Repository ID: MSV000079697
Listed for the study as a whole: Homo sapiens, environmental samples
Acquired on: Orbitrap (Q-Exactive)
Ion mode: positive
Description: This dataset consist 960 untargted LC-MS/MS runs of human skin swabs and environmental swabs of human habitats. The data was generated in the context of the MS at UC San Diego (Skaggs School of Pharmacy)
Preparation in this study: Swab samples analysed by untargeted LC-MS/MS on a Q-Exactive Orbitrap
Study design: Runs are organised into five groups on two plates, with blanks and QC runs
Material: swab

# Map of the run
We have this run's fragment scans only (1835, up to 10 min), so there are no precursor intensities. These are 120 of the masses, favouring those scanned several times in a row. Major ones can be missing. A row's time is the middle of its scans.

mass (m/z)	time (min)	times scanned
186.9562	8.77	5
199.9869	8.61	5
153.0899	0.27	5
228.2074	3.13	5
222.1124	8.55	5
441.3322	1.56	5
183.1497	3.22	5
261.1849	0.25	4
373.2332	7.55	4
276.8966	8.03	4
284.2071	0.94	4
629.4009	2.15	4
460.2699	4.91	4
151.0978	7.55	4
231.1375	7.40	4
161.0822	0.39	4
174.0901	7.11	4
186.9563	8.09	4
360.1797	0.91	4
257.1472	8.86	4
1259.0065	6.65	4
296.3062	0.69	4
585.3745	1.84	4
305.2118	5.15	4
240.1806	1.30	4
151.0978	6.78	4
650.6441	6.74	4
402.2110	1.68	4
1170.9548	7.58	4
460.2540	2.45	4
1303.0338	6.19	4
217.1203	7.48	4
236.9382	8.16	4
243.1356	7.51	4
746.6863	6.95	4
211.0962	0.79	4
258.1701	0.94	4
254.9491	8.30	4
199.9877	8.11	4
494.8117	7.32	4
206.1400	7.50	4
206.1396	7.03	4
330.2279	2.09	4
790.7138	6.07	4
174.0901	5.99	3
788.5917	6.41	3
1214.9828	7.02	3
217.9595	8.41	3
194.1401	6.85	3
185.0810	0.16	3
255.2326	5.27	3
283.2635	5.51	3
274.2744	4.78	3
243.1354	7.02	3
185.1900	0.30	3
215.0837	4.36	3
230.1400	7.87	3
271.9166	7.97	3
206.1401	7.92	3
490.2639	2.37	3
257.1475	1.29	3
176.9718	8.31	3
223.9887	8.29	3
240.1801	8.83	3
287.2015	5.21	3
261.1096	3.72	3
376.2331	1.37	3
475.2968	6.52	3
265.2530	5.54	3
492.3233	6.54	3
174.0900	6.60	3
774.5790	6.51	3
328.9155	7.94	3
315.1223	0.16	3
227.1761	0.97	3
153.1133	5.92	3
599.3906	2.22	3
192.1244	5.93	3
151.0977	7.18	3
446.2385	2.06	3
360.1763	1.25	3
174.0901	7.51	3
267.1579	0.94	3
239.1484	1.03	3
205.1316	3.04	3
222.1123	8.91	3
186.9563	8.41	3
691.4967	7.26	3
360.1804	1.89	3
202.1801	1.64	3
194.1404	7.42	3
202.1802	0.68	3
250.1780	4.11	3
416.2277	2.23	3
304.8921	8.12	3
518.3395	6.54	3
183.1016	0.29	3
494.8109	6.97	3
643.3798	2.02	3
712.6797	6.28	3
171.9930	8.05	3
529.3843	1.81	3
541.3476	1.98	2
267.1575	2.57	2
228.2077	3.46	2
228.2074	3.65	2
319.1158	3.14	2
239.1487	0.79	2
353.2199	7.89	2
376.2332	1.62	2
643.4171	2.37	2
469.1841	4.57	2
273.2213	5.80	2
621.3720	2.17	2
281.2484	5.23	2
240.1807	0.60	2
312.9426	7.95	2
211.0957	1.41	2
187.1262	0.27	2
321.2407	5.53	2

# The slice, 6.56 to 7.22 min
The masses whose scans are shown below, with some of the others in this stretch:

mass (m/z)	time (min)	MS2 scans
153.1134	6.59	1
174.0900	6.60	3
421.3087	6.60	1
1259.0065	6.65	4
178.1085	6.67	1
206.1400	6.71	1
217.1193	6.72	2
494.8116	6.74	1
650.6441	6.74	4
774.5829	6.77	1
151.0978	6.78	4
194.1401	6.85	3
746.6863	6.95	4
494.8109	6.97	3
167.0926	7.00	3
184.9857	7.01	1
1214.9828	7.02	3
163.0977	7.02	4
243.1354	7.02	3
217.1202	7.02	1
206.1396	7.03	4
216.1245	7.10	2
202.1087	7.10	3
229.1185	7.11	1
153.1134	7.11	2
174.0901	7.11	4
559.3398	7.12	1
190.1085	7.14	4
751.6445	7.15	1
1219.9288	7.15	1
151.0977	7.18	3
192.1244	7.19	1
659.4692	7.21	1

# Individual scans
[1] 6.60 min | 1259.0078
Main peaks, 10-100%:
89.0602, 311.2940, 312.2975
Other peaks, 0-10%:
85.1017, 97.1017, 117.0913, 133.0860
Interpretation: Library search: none. No confident formula. Low-mass fragments fit 89.0602 C4H9O2+, 85.1017 C6H13+.

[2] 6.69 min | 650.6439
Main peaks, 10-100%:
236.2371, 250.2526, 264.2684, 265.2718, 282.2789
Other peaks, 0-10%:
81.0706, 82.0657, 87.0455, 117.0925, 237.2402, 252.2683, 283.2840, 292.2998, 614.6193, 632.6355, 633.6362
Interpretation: Level 3: Cer 18:1;O2/24:0 | C42H83NO3 | [M+H]+. Double-bond positions are not determined.
Annotated peaks: 82.0657 = C5H8N+; 236.2371 = C16H30N+; 250.2526 = C17H32N+; 252.2683 = C17H34N+; 264.2684 = C18H34N+; 282.2789 = C18H36NO+; 292.2998 = C20H38N+; 632.6355 = C42H82NO2+

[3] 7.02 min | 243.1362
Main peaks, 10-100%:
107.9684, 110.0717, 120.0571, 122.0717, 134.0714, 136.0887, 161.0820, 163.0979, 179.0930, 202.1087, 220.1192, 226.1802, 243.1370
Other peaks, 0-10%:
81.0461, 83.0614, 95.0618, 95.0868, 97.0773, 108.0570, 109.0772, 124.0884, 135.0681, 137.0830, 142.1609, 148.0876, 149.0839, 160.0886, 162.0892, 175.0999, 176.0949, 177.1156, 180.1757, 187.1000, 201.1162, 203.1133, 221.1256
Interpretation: Ion formula C12H15N6+; adduct and structure open. This ion alone may not settle the call.
Annotated peaks: 95.0618 = C5H7N2+; 97.0773 = C5H9N2+; 109.0772 = C6H9N2+; 110.0717 = C5H8N3+; 120.0571 = C6H6N3+; 122.0717 = C6H8N3+; 124.0884 = C6H10N3+; 134.0714 = C7H8N3+; 160.0886 = C9H10N3+; 161.0820 = C8H9N4+; 163.0979 = C8H11N4+; 202.1087 = C10H12N5+; 243.1370 = C12H15N6+ precursor

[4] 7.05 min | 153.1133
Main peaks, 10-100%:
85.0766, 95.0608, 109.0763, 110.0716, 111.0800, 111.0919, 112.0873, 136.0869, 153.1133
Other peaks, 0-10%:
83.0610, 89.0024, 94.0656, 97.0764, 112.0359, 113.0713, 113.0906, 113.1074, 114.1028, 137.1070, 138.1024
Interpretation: Ion formula C7H13N4+; adduct and structure open.
Annotated peaks: 83.0610 = C4H7N2+; 85.0766 = C4H9N2+; 95.0608 = C5H7N2+; 97.0764 = C5H9N2+; 109.0763 = C6H9N2+; 110.0716 = C5H8N3+; 111.0919 = C6H11N2+; 112.0873 = C5H10N3+; 114.1028 = C5H12N3+; 136.0869 = C7H10N3+; 153.1133 = C7H13N4+ precursor

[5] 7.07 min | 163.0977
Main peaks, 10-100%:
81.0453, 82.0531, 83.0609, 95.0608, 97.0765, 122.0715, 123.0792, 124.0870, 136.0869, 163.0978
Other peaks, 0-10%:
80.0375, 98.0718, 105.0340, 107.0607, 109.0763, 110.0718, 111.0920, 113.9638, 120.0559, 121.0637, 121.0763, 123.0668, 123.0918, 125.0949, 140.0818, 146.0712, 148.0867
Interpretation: Ion formula C8H11N4+; adduct and structure open.
Annotated peaks: 81.0453 = C4H5N2+; 83.0609 = C4H7N2+; 95.0608 = C5H7N2+; 97.0765 = C5H9N2+; 98.0718 = C4H8N3+; 107.0607 = C6H7N2+; 109.0763 = C6H9N2+; 120.0559 = C6H6N3+; 121.0763 = C7H9N2+; 122.0715 = C6H8N3+; 123.0668 = C5H7N4+; 123.0792 = C6H9N3+•; 123.0918 = C7H11N2+; 124.0870 = C6H10N3+; 136.0869 = C7H10N3+; 146.0712 = C8H8N3+; 163.0978 = C8H11N4+ precursor

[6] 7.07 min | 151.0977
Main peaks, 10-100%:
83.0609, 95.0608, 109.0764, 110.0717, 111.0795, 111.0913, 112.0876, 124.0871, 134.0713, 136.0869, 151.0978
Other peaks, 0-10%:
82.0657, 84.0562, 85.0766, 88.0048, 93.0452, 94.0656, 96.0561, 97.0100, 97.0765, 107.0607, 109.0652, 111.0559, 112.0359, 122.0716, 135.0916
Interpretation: Ion formula C7H11N4+; adduct and structure open.
Annotated peaks: 82.0657 = C5H8N+; 83.0609 = C4H7N2+; 84.0562 = C3H6N3+; 85.0766 = C4H9N2+; 93.0452 = C5H5N2+; 95.0608 = C5H7N2+; 97.0765 = C5H9N2+; 107.0607 = C6H7N2+; 109.0764 = C6H9N2+; 110.0717 = C5H8N3+; 111.0913 = C6H11N2+; 112.0876 = C5H10N3+; 122.0716 = C6H8N3+; 124.0871 = C6H10N3+; 134.0713 = C7H8N3+; 151.0978 = C7H11N4+ precursor

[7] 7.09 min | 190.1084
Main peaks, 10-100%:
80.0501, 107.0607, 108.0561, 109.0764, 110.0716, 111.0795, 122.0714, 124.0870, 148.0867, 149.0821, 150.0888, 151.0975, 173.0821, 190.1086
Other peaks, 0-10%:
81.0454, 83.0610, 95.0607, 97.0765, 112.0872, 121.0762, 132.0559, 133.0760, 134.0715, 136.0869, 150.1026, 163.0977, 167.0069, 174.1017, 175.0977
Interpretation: Ion formula C9H12N5+; adduct and structure open.
Annotated peaks: 80.0501 = C5H6N+; 81.0454 = C4H5N2+; 83.0610 = C4H7N2+; 95.0607 = C5H7N2+; 107.0607 = C6H7N2+; 108.0561 = C5H6N3+; 109.0764 = C6H9N2+; 110.0716 = C5H8N3+; 112.0872 = C5H10N3+; 122.0714 = C6H8N3+; 124.0870 = C6H10N3+; 132.0559 = C7H6N3+; 133.0760 = C8H9N2+; 134.0715 = C7H8N3+; 136.0869 = C7H10N3+; 148.0867 = C8H10N3+; 149.0821 = C7H9N4+; 150.1026 = C8H12N3+; 151.0975 = C7H11N4+; 163.0977 = C8H11N4+; 173.0821 = C9H9N4+; 190.1086 = C9H12N5+ precursor

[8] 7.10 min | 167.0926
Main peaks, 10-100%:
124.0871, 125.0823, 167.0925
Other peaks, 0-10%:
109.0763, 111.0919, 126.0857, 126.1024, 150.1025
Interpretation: Ion C7H11N4O+, likely [M+H]+ of C7H10N4O; structure open. Likely class: Organonitrogen compounds.
Possible structures for C7H10N4O [M+H]+ (probability): 0.06 CC(=O)Nc1nc(C)nc(C)n1 (in silico); 0.05 CC(=O)Nc1nnc(C)c(C)n1 (in silico); 0.04 N-[6-(methylamino)pyrimidin-4-yl]acetamide, CNc1cc(NC(C)=O)ncn1; 0.85 something else
Annotated peaks: 109.0763 = C6H9N2+; 111.0919 = C6H11N2+; 124.0871 = C6H10N3+; 125.0823 = C5H9N4+; 167.0925 = C7H11N4O+ precursor

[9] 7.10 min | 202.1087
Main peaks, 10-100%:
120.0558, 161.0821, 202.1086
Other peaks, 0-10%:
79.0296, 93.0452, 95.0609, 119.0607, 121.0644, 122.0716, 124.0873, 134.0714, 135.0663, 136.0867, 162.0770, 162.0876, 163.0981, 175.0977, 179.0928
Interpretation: Ion formula C10H12N5+; adduct and structure open.
Annotated peaks: 79.0296 = C4H3N2+; 93.0452 = C5H5N2+; 95.0609 = C5H7N2+; 120.0558 = C6H6N3+; 122.0716 = C6H8N3+; 134.0714 = C7H8N3+; 135.0663 = C6H7N4+; 136.0867 = C7H10N3+; 161.0821 = C8H9N4+; 162.0770 = C7H8N5+; 163.0981 = C8H11N4+; 175.0977 = C9H11N4+; 202.1086 = C10H12N5+ precursor

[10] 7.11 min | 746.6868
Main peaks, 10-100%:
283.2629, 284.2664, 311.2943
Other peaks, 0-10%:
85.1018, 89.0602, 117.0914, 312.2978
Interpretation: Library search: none. Candidate ion formulas, none certain: C44H92NO7+ 0.64; C51H88NO2+ 0.15. Under C44H92NO7+: fragments: 311.2943 C20H39O2+, 283.2629 C18H35O2+, 117.0914 C6H13O2+.

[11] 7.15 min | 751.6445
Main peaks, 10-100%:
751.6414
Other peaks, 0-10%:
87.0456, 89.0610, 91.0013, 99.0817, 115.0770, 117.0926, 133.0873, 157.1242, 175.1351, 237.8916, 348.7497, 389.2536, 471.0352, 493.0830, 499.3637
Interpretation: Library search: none. No confident formula. Low-mass fragments fit 99.0817 C6H11O+, 89.0610 C4H9O2+. Commonly read as 89.0610 (polyethylene glycol unit), though other structures fit.

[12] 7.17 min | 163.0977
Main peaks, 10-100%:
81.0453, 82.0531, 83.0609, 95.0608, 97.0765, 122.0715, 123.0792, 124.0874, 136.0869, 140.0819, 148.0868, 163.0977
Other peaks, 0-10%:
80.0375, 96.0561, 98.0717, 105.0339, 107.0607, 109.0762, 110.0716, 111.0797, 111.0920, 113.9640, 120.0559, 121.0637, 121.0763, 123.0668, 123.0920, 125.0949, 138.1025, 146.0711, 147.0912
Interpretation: Ion formula C8H11N4+; adduct and structure open.
Annotated peaks: 81.0453 = C4H5N2+; 83.0609 = C4H7N2+; 95.0608 = C5H7N2+; 97.0765 = C5H9N2+; 98.0717 = C4H8N3+; 107.0607 = C6H7N2+; 109.0762 = C6H9N2+; 110.0716 = C5H8N3+; 120.0559 = C6H6N3+; 121.0763 = C7H9N2+; 122.0715 = C6H8N3+; 123.0668 = C5H7N4+; 123.0792 = C6H9N3+•; 123.0920 = C7H11N2+; 124.0874 = C6H10N3+; 136.0869 = C7H10N3+; 146.0711 = C8H8N3+; 163.0977 = C8H11N4+ precursor

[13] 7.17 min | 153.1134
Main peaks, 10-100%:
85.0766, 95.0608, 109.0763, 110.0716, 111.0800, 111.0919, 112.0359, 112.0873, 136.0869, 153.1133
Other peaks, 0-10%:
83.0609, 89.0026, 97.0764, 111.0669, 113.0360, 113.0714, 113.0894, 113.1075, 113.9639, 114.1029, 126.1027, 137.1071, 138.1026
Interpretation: Best ion formula, uncertain: C7H13N4+.
Annotated peaks: 83.0609 = C4H7N2+; 85.0766 = C4H9N2+; 95.0608 = C5H7N2+; 97.0764 = C5H9N2+; 109.0763 = C6H9N2+; 110.0716 = C5H8N3+; 111.0919 = C6H11N2+; 112.0873 = C5H10N3+; 114.1029 = C5H12N3+; 136.0869 = C7H10N3+; 153.1133 = C7H13N4+ precursor

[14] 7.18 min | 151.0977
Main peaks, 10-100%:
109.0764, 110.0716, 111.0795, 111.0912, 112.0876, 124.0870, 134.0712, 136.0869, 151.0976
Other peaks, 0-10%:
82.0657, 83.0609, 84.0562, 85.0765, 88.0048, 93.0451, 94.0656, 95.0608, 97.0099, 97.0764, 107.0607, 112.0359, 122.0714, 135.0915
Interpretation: Ion formula C7H11N4+; adduct and structure open.
Annotated peaks: 83.0609 = C4H7N2+; 84.0562 = C3H6N3+; 85.0765 = C4H9N2+; 95.0608 = C5H7N2+; 97.0764 = C5H9N2+; 109.0764 = C6H9N2+; 110.0716 = C5H8N3+; 111.0912 = C6H11N2+; 112.0876 = C5H10N3+; 122.0714 = C6H8N3+; 124.0870 = C6H10N3+; 134.0712 = C7H8N3+; 151.0976 = C7H11N4+ precursor

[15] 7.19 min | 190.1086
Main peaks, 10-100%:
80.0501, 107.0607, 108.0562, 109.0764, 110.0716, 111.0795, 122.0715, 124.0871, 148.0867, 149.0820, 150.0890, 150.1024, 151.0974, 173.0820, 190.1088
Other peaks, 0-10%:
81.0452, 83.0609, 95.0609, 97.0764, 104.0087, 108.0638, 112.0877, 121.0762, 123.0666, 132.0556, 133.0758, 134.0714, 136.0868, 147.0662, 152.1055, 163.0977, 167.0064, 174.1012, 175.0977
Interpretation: Ion formula C9H12N5+; adduct and structure open.
Annotated peaks: 80.0501 = C5H6N+; 81.0452 = C4H5N2+; 83.0609 = C4H7N2+; 95.0609 = C5H7N2+; 107.0607 = C6H7N2+; 108.0562 = C5H6N3+; 109.0764 = C6H9N2+; 110.0716 = C5H8N3+; 112.0877 = C5H10N3+; 122.0715 = C6H8N3+; 124.0871 = C6H10N3+; 133.0758 = C8H9N2+; 134.0714 = C7H8N3+; 136.0868 = C7H10N3+; 148.0867 = C8H10N3+; 149.0820 = C7H9N4+; 150.1024 = C8H12N3+; 151.0974 = C7H11N4+; 163.0977 = C8H11N4+; 173.0820 = C9H9N4+; 190.1088 = C9H12N5+ precursor

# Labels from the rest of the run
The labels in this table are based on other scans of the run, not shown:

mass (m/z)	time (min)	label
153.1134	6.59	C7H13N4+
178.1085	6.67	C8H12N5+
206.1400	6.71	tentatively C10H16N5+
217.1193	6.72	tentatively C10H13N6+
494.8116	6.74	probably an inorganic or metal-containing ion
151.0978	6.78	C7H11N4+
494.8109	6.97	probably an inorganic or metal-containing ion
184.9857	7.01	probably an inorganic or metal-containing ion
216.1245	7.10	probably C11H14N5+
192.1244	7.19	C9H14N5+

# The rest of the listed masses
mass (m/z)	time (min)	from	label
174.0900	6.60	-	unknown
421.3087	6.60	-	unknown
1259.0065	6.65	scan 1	unknown
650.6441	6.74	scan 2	Cer 18:1;O2/24:0, C42H83NO3 [M+H]+
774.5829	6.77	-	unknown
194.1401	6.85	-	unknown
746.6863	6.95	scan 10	unknown
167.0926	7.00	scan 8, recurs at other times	probably C7H10N4O [M+H]+ (perhaps background, or a peak's tail)
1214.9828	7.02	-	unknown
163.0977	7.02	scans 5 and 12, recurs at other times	C8H11N4+ (perhaps background, or a peak's tail)
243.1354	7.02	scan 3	probably C12H15N6+
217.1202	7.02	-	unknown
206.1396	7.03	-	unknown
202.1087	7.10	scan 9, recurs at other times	C10H12N5+ (perhaps background, or a peak's tail)
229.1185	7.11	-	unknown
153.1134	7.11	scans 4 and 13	C7H13N4+
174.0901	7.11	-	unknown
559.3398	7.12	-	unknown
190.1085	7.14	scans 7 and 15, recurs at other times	C9H12N5+ (perhaps background, or a peak's tail)
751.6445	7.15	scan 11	unknown
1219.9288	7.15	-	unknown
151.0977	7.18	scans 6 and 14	C7H11N4+
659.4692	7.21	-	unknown